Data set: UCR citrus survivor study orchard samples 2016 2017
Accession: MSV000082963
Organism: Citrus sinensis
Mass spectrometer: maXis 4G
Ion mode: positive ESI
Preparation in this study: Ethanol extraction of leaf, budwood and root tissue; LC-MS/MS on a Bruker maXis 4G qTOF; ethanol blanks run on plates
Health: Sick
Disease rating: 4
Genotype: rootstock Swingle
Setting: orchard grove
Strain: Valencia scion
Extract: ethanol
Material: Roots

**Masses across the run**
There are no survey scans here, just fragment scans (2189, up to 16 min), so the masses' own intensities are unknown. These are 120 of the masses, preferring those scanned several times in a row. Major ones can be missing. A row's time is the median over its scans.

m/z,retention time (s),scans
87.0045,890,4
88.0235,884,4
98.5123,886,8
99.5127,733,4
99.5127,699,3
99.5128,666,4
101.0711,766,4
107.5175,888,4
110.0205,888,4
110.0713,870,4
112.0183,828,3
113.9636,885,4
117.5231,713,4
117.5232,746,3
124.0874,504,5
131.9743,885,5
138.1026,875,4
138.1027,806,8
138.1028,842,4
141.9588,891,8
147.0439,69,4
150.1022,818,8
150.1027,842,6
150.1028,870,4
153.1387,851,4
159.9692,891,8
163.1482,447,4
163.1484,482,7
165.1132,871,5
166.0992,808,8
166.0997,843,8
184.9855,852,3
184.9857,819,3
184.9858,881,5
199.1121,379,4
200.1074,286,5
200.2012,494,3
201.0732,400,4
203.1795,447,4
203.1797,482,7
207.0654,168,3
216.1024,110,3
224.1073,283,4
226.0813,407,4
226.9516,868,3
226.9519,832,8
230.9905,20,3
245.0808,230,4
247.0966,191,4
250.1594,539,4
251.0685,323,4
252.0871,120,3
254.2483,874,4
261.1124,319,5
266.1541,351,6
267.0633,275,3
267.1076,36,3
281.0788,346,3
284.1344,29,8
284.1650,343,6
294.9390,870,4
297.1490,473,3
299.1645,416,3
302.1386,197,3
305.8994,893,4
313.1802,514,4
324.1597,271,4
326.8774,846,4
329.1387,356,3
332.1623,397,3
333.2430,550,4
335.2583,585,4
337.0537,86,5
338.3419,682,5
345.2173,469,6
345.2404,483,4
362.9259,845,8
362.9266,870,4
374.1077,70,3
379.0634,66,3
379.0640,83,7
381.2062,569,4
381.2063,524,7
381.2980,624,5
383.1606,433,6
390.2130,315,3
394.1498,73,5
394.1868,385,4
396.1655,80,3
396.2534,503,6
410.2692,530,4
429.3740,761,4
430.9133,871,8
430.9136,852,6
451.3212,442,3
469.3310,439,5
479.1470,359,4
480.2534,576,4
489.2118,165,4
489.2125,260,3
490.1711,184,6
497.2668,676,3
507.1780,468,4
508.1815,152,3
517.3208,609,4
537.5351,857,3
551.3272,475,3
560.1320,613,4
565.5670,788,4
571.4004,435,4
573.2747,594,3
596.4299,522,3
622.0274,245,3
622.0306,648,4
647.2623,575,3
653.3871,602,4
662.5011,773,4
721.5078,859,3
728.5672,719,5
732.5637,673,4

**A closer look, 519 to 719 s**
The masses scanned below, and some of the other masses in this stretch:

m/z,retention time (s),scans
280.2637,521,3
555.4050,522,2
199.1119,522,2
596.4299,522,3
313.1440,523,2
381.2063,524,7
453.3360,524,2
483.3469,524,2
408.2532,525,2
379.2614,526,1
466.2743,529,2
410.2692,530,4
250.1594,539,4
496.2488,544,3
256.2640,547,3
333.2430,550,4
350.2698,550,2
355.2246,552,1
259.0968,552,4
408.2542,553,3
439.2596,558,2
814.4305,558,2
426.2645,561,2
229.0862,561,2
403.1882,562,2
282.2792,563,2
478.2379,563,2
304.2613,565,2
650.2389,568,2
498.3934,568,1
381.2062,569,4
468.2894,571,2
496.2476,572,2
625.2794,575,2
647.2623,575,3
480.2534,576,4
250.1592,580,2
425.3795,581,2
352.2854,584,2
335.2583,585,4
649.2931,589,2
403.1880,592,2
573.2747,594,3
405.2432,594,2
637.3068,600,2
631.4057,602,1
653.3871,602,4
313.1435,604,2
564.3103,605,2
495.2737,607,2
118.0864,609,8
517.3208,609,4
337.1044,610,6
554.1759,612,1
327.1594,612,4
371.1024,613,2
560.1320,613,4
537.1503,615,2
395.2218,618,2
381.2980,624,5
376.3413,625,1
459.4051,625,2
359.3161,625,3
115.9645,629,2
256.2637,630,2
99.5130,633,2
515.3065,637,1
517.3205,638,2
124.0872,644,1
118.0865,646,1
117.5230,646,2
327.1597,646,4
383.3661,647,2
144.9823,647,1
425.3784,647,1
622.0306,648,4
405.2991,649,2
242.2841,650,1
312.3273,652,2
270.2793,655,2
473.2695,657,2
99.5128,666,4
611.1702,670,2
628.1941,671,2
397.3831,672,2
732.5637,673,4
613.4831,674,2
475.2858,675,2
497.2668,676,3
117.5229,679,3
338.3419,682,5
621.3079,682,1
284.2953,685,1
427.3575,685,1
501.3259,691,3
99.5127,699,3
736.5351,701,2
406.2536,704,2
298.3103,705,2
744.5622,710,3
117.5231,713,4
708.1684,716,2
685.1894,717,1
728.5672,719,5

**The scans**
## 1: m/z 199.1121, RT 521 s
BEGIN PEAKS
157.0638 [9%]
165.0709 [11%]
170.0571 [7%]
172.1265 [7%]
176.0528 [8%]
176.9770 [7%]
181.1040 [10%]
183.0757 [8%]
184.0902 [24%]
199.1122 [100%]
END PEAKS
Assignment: Ion formula C14H15O+; adduct and structure open. This scan alone may not settle the call.

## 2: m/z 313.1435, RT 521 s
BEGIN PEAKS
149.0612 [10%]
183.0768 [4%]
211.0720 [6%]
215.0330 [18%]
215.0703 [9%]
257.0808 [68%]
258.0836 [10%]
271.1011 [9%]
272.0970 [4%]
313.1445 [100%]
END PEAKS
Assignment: Ion C19H21O4+, likely [M+H]+ of C19H20O4; structure open.
Peaks: 313.1445 = C19H21O4+ (precursor); 257.0808 = C15H13O4+ loss of C4H8; 215.0703 = C13H11O3+ loss of C6H10O

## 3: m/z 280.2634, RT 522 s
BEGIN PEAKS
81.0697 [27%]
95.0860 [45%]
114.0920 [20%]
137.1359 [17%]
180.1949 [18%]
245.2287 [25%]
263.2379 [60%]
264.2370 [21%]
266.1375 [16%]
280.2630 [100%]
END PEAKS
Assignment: A weak lead: FA 18:2 amide, C18H33NO, [M+H]+.

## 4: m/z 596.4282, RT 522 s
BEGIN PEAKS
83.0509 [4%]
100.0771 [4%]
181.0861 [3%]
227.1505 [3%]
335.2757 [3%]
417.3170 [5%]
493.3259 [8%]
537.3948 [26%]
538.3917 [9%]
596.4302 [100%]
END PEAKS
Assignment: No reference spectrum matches. No formula scored well.

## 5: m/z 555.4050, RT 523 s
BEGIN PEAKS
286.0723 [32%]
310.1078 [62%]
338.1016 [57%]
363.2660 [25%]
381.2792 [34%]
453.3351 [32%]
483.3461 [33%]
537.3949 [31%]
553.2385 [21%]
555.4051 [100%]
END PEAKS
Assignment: Tentative composition C35H55O5+. This scan alone may not settle the call.

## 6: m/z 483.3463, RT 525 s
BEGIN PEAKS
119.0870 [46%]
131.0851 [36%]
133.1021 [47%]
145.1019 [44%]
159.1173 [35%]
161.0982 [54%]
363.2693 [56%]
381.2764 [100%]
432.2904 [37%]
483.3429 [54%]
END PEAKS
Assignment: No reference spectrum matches. No formula scored well. Fragments with one fitting formula: 159.1173 C12H15+, 145.1019 C11H13+, 131.0851 C10H11+.

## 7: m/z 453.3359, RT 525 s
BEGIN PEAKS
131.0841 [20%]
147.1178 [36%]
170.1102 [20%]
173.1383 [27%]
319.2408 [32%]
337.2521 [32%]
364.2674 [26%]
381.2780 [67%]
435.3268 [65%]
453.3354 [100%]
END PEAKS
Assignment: Ion formula C30H45O3+; adduct and structure open.

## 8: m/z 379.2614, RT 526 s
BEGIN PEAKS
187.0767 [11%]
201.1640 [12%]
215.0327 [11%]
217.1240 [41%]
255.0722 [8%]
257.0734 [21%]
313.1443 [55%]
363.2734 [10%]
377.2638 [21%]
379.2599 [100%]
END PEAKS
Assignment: Ion formula C24H36NaO2+; adduct and structure open. This ion alone may not settle the call.

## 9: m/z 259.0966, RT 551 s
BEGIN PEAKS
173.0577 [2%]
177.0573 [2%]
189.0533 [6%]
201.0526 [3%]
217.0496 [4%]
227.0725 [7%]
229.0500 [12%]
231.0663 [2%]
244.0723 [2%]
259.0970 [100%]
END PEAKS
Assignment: Likely Xanthoxyletin, COc1c2c(cc3oc(=O)ccc13)OC(C)(C)C=C2 or a close isomer (C15H14O4, [M+H]+).

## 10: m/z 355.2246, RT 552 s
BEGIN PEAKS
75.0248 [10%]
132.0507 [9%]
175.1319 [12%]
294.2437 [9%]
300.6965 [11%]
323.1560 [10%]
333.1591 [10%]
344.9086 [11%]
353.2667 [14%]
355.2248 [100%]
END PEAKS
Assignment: Ion formula C21H32NaO3+; adduct and structure open. This ion alone may not settle the call.

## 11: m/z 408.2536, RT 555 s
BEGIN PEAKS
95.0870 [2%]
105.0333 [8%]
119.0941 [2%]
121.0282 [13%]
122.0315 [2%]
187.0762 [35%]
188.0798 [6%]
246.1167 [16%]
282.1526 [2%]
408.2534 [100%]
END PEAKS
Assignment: Tentative composition C26H34NO3+.
Peaks: 408.2534 = C26H34NO3+ (precursor); 187.0762 = C12H11O2+; 121.0282 = C7H5O2+; 105.0333 = C7H5O+

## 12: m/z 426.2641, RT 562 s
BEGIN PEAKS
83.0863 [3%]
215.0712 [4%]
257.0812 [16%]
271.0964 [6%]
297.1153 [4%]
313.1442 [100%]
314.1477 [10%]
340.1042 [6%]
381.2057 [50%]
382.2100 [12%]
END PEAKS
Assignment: Tentative composition C26H36NO4+. This scan alone may not settle the call.
Peaks: 381.2057 = C24H29O4+ loss of C2H7N; 313.1442 = C19H21O4+; 271.0964 = C16H15O4+; 257.0812 = C15H13O4+

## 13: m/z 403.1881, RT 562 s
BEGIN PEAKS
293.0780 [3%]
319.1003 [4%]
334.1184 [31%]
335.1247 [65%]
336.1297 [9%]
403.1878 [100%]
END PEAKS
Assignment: Ion C24H28NaO4+, likely [M+Na]+ of C24H28O4; structure open. This ion alone may not settle the call.
Peaks: 403.1878 = C24H28NaO4+ (precursor); 335.1247 = C19H20NaO4+ loss of C5H8; 334.1184 = C19H19NaO4+•

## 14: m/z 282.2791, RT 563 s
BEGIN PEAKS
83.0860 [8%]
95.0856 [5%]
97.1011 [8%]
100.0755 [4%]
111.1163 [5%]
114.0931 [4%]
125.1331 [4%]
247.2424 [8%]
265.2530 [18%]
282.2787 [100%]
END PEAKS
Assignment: A weak lead: FA 18:1 amide, C18H35NO, [M+H]+.
Peaks: 282.2787 = C18H36NO+ (precursor); 265.2530 = C18H33O+ loss of NH3; 247.2424 = C18H31+ loss of H2O + NH3; 125.1331 = C9H17+; 111.1163 = C8H15+; 100.0755 = C5H10NO+; 97.1011 = C7H13+; 95.0856 = C7H11+; 83.0860 = C6H11+

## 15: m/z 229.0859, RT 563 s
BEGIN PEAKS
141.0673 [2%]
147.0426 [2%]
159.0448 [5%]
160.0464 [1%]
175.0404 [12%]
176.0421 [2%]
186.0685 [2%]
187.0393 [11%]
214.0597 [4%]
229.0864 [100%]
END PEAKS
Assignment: Ion formula C14H13O3+; adduct and structure open. This scan alone may not settle the call.

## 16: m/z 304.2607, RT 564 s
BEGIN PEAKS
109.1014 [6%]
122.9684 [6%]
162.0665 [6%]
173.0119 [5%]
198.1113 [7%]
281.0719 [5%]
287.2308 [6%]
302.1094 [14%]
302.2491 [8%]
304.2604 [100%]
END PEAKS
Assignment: Ion formula C18H35NNaO+; adduct and structure open. This ion alone may not settle the call.

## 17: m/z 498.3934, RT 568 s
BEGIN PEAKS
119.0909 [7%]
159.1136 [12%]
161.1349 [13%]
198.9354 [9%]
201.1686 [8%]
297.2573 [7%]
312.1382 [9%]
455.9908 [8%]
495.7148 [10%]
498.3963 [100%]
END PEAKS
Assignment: Tentative composition C32H52NO3+. This scan alone may not settle the call.

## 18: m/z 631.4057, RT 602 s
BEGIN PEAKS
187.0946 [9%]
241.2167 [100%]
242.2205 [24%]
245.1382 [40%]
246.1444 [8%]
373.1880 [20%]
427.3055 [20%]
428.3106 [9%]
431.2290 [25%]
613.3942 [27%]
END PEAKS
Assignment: Ion C33H59O11+, likely [M+H]+ of C33H58O11; structure open. This ion alone may not settle the call.
Peaks: 613.3942 = C33H57O10+ loss of H2O; 431.2290 = C21H35O9+; 427.3055 = C24H43O6+; 245.1382 = C12H21O5+; 241.2167 = C15H29O2+

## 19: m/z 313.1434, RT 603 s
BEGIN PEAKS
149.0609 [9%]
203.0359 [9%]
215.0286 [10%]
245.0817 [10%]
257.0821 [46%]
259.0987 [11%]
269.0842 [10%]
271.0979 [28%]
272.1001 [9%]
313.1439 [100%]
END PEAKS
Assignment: Ion C19H21O4+, likely [M+H]+ of C19H20O4; structure open.

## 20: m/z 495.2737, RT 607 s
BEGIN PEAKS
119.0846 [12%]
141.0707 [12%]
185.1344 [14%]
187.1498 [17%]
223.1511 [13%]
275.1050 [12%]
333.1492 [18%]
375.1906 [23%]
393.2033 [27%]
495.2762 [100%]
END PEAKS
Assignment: Tentative composition C30H39O6+. This scan alone may not settle the call.

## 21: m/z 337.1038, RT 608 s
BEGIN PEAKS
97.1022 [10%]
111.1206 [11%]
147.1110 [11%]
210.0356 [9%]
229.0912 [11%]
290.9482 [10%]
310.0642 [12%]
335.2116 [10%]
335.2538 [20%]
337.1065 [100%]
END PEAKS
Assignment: Tentative composition C18H18NaO5+. This scan alone may not settle the call.

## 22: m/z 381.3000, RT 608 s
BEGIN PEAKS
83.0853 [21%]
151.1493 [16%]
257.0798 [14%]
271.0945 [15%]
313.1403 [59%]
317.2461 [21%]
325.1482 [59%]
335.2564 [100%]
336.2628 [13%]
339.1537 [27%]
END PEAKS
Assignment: Tentative composition C23H41O4+. This scan alone may not settle the call.

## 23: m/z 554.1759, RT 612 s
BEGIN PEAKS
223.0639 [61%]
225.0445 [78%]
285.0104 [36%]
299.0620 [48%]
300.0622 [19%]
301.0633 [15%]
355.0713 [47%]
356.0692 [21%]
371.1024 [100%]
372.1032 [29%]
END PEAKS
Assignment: Reads as siloxane background ion.

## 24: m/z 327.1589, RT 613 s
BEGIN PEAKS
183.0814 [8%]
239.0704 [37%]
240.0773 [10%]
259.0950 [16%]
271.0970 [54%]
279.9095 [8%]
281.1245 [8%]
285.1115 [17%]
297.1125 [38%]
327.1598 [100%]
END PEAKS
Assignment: Ion C20H23O4+, likely [M+H]+ of C20H22O4; structure open.
Ranked candidates for C20H22O4 [M+H]+: Dentatin, C=CC(C)(C)c1c2c(c(OC)c3ccc(=O)oc13)C=CC(C)(C)O2: 46%; COc1cc(C=Cc2cc(O)c(CC=C(C)C)c(O)c2)ccc1O: 6%; C=CC(C)(C)c1c2c(c(C)c3ccc(=O)oc13)C(=O)CC(C)(C)O2: 6%; other: 42%
Peaks: 327.1598 = C20H23O4+ (precursor); 297.1125 = C18H17O4+ loss of C2H6; 285.1115 = C17H17O4+ loss of C3H6; 271.0970 = C16H15O4+ loss of C4H8; 240.0773 = C15H12O3+•; 239.0704 = C15H11O3+ loss of C5H12O; 183.0814 = C13H11O+

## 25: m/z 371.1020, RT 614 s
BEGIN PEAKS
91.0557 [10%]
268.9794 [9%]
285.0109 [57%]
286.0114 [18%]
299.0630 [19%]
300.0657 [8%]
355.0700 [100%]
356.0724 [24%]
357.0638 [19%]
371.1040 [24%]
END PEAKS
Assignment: Reads as siloxane background ion.

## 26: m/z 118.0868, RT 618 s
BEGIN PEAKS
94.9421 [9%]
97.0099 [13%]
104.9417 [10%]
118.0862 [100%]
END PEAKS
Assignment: Tentative composition C5H12NO2+. This scan alone may not settle the call.

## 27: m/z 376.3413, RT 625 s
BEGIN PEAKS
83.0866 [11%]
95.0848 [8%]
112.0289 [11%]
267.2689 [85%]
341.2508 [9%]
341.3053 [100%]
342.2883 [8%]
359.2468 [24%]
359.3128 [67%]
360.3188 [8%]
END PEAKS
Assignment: A weak lead: MG 18:0, C21H42O4, [M+NH4]+.
Peaks: 341.3053 = C21H41O3+ loss of H2O + NH3; 267.2689 = C18H35O+; 95.0848 = C7H11+

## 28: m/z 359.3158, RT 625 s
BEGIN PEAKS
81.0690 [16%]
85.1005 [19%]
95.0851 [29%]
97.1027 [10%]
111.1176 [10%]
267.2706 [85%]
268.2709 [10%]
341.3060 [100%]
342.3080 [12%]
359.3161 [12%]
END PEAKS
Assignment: Elutes with scan 27, and the two masses fit one molecule, C21H42O4, as [M+NH4]+ there and [M+H]+ here. The ion is then C21H43O4+.
Peaks: 359.3161 = C21H43O4+ (precursor); 341.3060 = C21H41O3+ loss of H2O; 111.1176 = C8H15+; 95.0851 = C7H11+; 85.1005 = C6H13+; 81.0690 = C6H9+

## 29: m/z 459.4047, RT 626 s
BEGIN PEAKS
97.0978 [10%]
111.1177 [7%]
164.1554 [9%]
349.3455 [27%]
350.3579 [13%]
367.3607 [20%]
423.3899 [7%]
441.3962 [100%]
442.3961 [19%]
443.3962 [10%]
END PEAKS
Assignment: Ion C27H55O5+, likely [M+H]+ of C27H54O5; structure open.

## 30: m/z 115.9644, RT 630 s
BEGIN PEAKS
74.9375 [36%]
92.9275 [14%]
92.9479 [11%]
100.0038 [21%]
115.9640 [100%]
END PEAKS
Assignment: Reads as inorganic or metal-containing ion.

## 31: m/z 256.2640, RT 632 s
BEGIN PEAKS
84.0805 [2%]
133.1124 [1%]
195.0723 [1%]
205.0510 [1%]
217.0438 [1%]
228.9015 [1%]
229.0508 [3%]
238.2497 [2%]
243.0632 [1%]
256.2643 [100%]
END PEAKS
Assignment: Tentative composition C16H34NO+.

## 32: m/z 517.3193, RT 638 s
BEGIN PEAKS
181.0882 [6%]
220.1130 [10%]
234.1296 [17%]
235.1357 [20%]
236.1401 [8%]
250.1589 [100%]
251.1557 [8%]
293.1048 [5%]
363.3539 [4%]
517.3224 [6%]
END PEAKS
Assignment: Tentative composition C36H41N2O+. This scan alone may not settle the call.
Peaks: 517.3224 = C36H41N2O+ (precursor); 250.1589 = C18H20N+; 235.1357 = C17H17N+•; 220.1130 = C16H14N+

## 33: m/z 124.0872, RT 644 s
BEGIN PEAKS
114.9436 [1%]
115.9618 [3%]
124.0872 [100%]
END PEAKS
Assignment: Ion formula C6H10N3+; adduct and structure open. This scan alone may not settle the call.

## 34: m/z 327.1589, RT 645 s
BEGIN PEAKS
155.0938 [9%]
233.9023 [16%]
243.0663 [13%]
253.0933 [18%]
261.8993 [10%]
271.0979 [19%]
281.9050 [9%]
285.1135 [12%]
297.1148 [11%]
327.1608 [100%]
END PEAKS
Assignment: Tentative composition C20H23O4+.

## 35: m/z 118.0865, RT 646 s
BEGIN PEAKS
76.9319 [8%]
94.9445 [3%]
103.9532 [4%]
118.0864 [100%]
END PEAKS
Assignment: Ion formula C5H12NO2+; adduct and structure open. This scan alone may not settle the call.

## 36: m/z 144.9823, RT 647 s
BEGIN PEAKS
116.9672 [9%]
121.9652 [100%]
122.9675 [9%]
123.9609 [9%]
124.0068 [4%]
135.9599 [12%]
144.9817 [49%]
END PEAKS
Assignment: Reads as inorganic or metal-containing ion.

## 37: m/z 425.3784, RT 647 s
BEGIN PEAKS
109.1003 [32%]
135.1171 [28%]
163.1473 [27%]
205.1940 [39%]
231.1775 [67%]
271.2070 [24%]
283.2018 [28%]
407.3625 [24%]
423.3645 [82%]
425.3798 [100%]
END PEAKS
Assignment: Ion formula C30H49O+; adduct and structure open.

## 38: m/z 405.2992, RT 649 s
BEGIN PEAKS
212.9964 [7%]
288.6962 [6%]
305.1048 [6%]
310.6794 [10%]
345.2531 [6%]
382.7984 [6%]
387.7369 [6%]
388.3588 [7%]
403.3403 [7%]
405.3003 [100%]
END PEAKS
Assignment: Tentative composition C23H42NaO4+. This ion alone may not settle the call.

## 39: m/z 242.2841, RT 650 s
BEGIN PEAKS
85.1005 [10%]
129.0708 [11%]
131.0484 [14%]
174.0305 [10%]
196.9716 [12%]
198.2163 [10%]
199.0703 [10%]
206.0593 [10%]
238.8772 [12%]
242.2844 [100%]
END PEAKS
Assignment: Tentative composition C16H36N+.

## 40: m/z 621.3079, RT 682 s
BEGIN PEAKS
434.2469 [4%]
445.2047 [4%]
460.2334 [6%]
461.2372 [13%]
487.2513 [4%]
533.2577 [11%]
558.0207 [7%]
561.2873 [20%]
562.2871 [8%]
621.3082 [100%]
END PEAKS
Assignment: Ion C37H41N4O5+, likely [M+H]+ of C37H40N4O5; structure open.

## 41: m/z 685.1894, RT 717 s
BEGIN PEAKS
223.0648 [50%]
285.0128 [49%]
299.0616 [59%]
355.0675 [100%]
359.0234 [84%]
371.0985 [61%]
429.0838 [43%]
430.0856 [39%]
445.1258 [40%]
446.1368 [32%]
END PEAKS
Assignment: Reads as siloxane background ion. This scan alone may not settle the call.

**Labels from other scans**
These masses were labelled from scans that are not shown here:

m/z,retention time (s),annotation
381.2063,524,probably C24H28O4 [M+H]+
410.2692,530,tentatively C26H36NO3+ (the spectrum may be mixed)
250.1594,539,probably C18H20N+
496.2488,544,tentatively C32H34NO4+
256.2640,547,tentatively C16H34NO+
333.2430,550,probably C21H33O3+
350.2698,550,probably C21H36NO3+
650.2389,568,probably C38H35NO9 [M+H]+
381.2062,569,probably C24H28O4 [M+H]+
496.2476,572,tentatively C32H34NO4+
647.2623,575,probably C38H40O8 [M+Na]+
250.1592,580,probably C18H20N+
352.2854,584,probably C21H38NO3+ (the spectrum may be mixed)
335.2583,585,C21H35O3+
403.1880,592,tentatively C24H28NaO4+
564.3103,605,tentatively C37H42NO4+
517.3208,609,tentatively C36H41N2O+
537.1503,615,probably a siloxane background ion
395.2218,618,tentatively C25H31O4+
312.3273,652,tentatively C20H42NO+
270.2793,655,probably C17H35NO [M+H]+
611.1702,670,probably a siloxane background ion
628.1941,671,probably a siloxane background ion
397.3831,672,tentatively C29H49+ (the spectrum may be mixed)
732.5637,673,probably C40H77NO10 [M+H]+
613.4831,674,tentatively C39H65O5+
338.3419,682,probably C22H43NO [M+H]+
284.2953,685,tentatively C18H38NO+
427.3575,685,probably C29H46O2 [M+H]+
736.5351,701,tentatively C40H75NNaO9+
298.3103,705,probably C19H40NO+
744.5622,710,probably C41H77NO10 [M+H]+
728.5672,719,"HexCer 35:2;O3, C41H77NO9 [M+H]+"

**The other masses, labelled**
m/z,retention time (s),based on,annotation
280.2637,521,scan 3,"tentatively FA 18:2 amide, C18H33NO [M+H]+"
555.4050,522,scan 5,tentatively C35H55O5+
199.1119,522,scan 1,probably C14H15O+
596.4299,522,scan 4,unassigned
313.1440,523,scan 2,probably C19H20O4 [M+H]+
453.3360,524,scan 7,probably C30H45O3+
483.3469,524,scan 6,unassigned
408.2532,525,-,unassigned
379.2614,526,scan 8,probably C24H36NaO2+
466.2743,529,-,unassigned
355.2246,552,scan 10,probably C21H32NaO3+
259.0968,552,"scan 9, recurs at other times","likely Xanthoxyletin or an isomer, C15H14O4 [M+H]+ (perhaps background, or a peak's tail)"
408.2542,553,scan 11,tentatively C26H34NO3+
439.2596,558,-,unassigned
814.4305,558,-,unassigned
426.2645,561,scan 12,tentatively C26H36NO4+
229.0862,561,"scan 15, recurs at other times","probably C14H13O3+ (perhaps background, or a peak's tail)"
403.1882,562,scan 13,probably C24H28O4 [M+Na]+
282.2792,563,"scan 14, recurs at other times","tentatively FA 18:1 amide, C18H35NO [M+H]+, usually a lab contaminant (perhaps background, or a peak's tail)"
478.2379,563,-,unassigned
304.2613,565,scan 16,probably C18H35NNaO+
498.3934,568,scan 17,tentatively C32H52NO3+
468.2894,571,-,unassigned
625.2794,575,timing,probably [M+H]+ of the molecule that gives 647.2623 (C38H40O8)
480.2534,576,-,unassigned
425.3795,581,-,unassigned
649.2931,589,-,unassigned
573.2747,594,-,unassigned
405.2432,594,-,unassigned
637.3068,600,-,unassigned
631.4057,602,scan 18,probably C33H58O11 [M+H]+
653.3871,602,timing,probably [M+Na]+ of the molecule that gives 631.4057 (C33H58O11)
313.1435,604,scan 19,probably C19H20O4 [M+H]+
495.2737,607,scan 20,tentatively C30H39O6+
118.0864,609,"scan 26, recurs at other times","tentatively C5H12NO2+ (perhaps background, or a peak's tail)"
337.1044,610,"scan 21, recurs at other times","tentatively C18H18NaO5+ (perhaps background, or a peak's tail)"
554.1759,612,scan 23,probably a siloxane background ion
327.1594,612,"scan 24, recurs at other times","probably C20H22O4 [M+H]+ (perhaps background, or a peak's tail)"
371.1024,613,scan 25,probably a siloxane background ion
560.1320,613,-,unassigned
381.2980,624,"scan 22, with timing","tentatively C23H41O4+, though it may just be [M+Na]+ of the molecule that gives 376.3413 (tentatively MG 18:0)"
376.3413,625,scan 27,"tentatively MG 18:0, C21H42O4 [M+NH4]+"
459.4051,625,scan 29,probably C27H54O5 [M+H]+
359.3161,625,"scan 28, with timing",probably [M+H]+ of the molecule that gives 376.3413 (tentatively MG 18:0)
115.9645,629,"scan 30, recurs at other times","probably an inorganic or metal-containing ion (perhaps background, or a peak's tail)"
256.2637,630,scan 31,tentatively C16H34NO+
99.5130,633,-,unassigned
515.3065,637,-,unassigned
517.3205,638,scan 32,tentatively C36H41N2O+
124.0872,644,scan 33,probably C6H10N3+
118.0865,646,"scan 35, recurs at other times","probably C5H12NO2+ (perhaps background, or a peak's tail)"
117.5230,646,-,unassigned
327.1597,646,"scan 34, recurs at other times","tentatively C20H23O4+ (perhaps background, or a peak's tail)"
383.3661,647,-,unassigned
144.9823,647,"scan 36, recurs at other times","probably an inorganic or metal-containing ion (perhaps background, or a peak's tail)"
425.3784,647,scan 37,probably C30H49O+
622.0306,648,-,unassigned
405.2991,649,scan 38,tentatively C23H42NaO4+
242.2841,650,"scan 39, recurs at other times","tentatively C16H36N+ (perhaps background, or a peak's tail)"
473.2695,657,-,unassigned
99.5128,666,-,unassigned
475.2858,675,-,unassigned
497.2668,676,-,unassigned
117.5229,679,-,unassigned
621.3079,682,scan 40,probably C37H40N4O5 [M+H]+
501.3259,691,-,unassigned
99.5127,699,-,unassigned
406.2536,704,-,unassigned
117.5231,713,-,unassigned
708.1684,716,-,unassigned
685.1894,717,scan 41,probably a siloxane background ion

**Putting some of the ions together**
- At 575 s, 2 masses probably come from one molecule, C38H40O8: 647.2623 [M+Na]+ and 625.2794 [M+H]+.
- At 602 s, 2 masses probably come from one molecule, C33H58O11: 631.4057 [M+H]+ and 653.3871 [M+Na]+.
- At 625 s, 2 masses probably come from one molecule, tentatively MG 18:0 (C21H42O4): 376.3413 [M+NH4]+ and 359.3161 [M+H]+.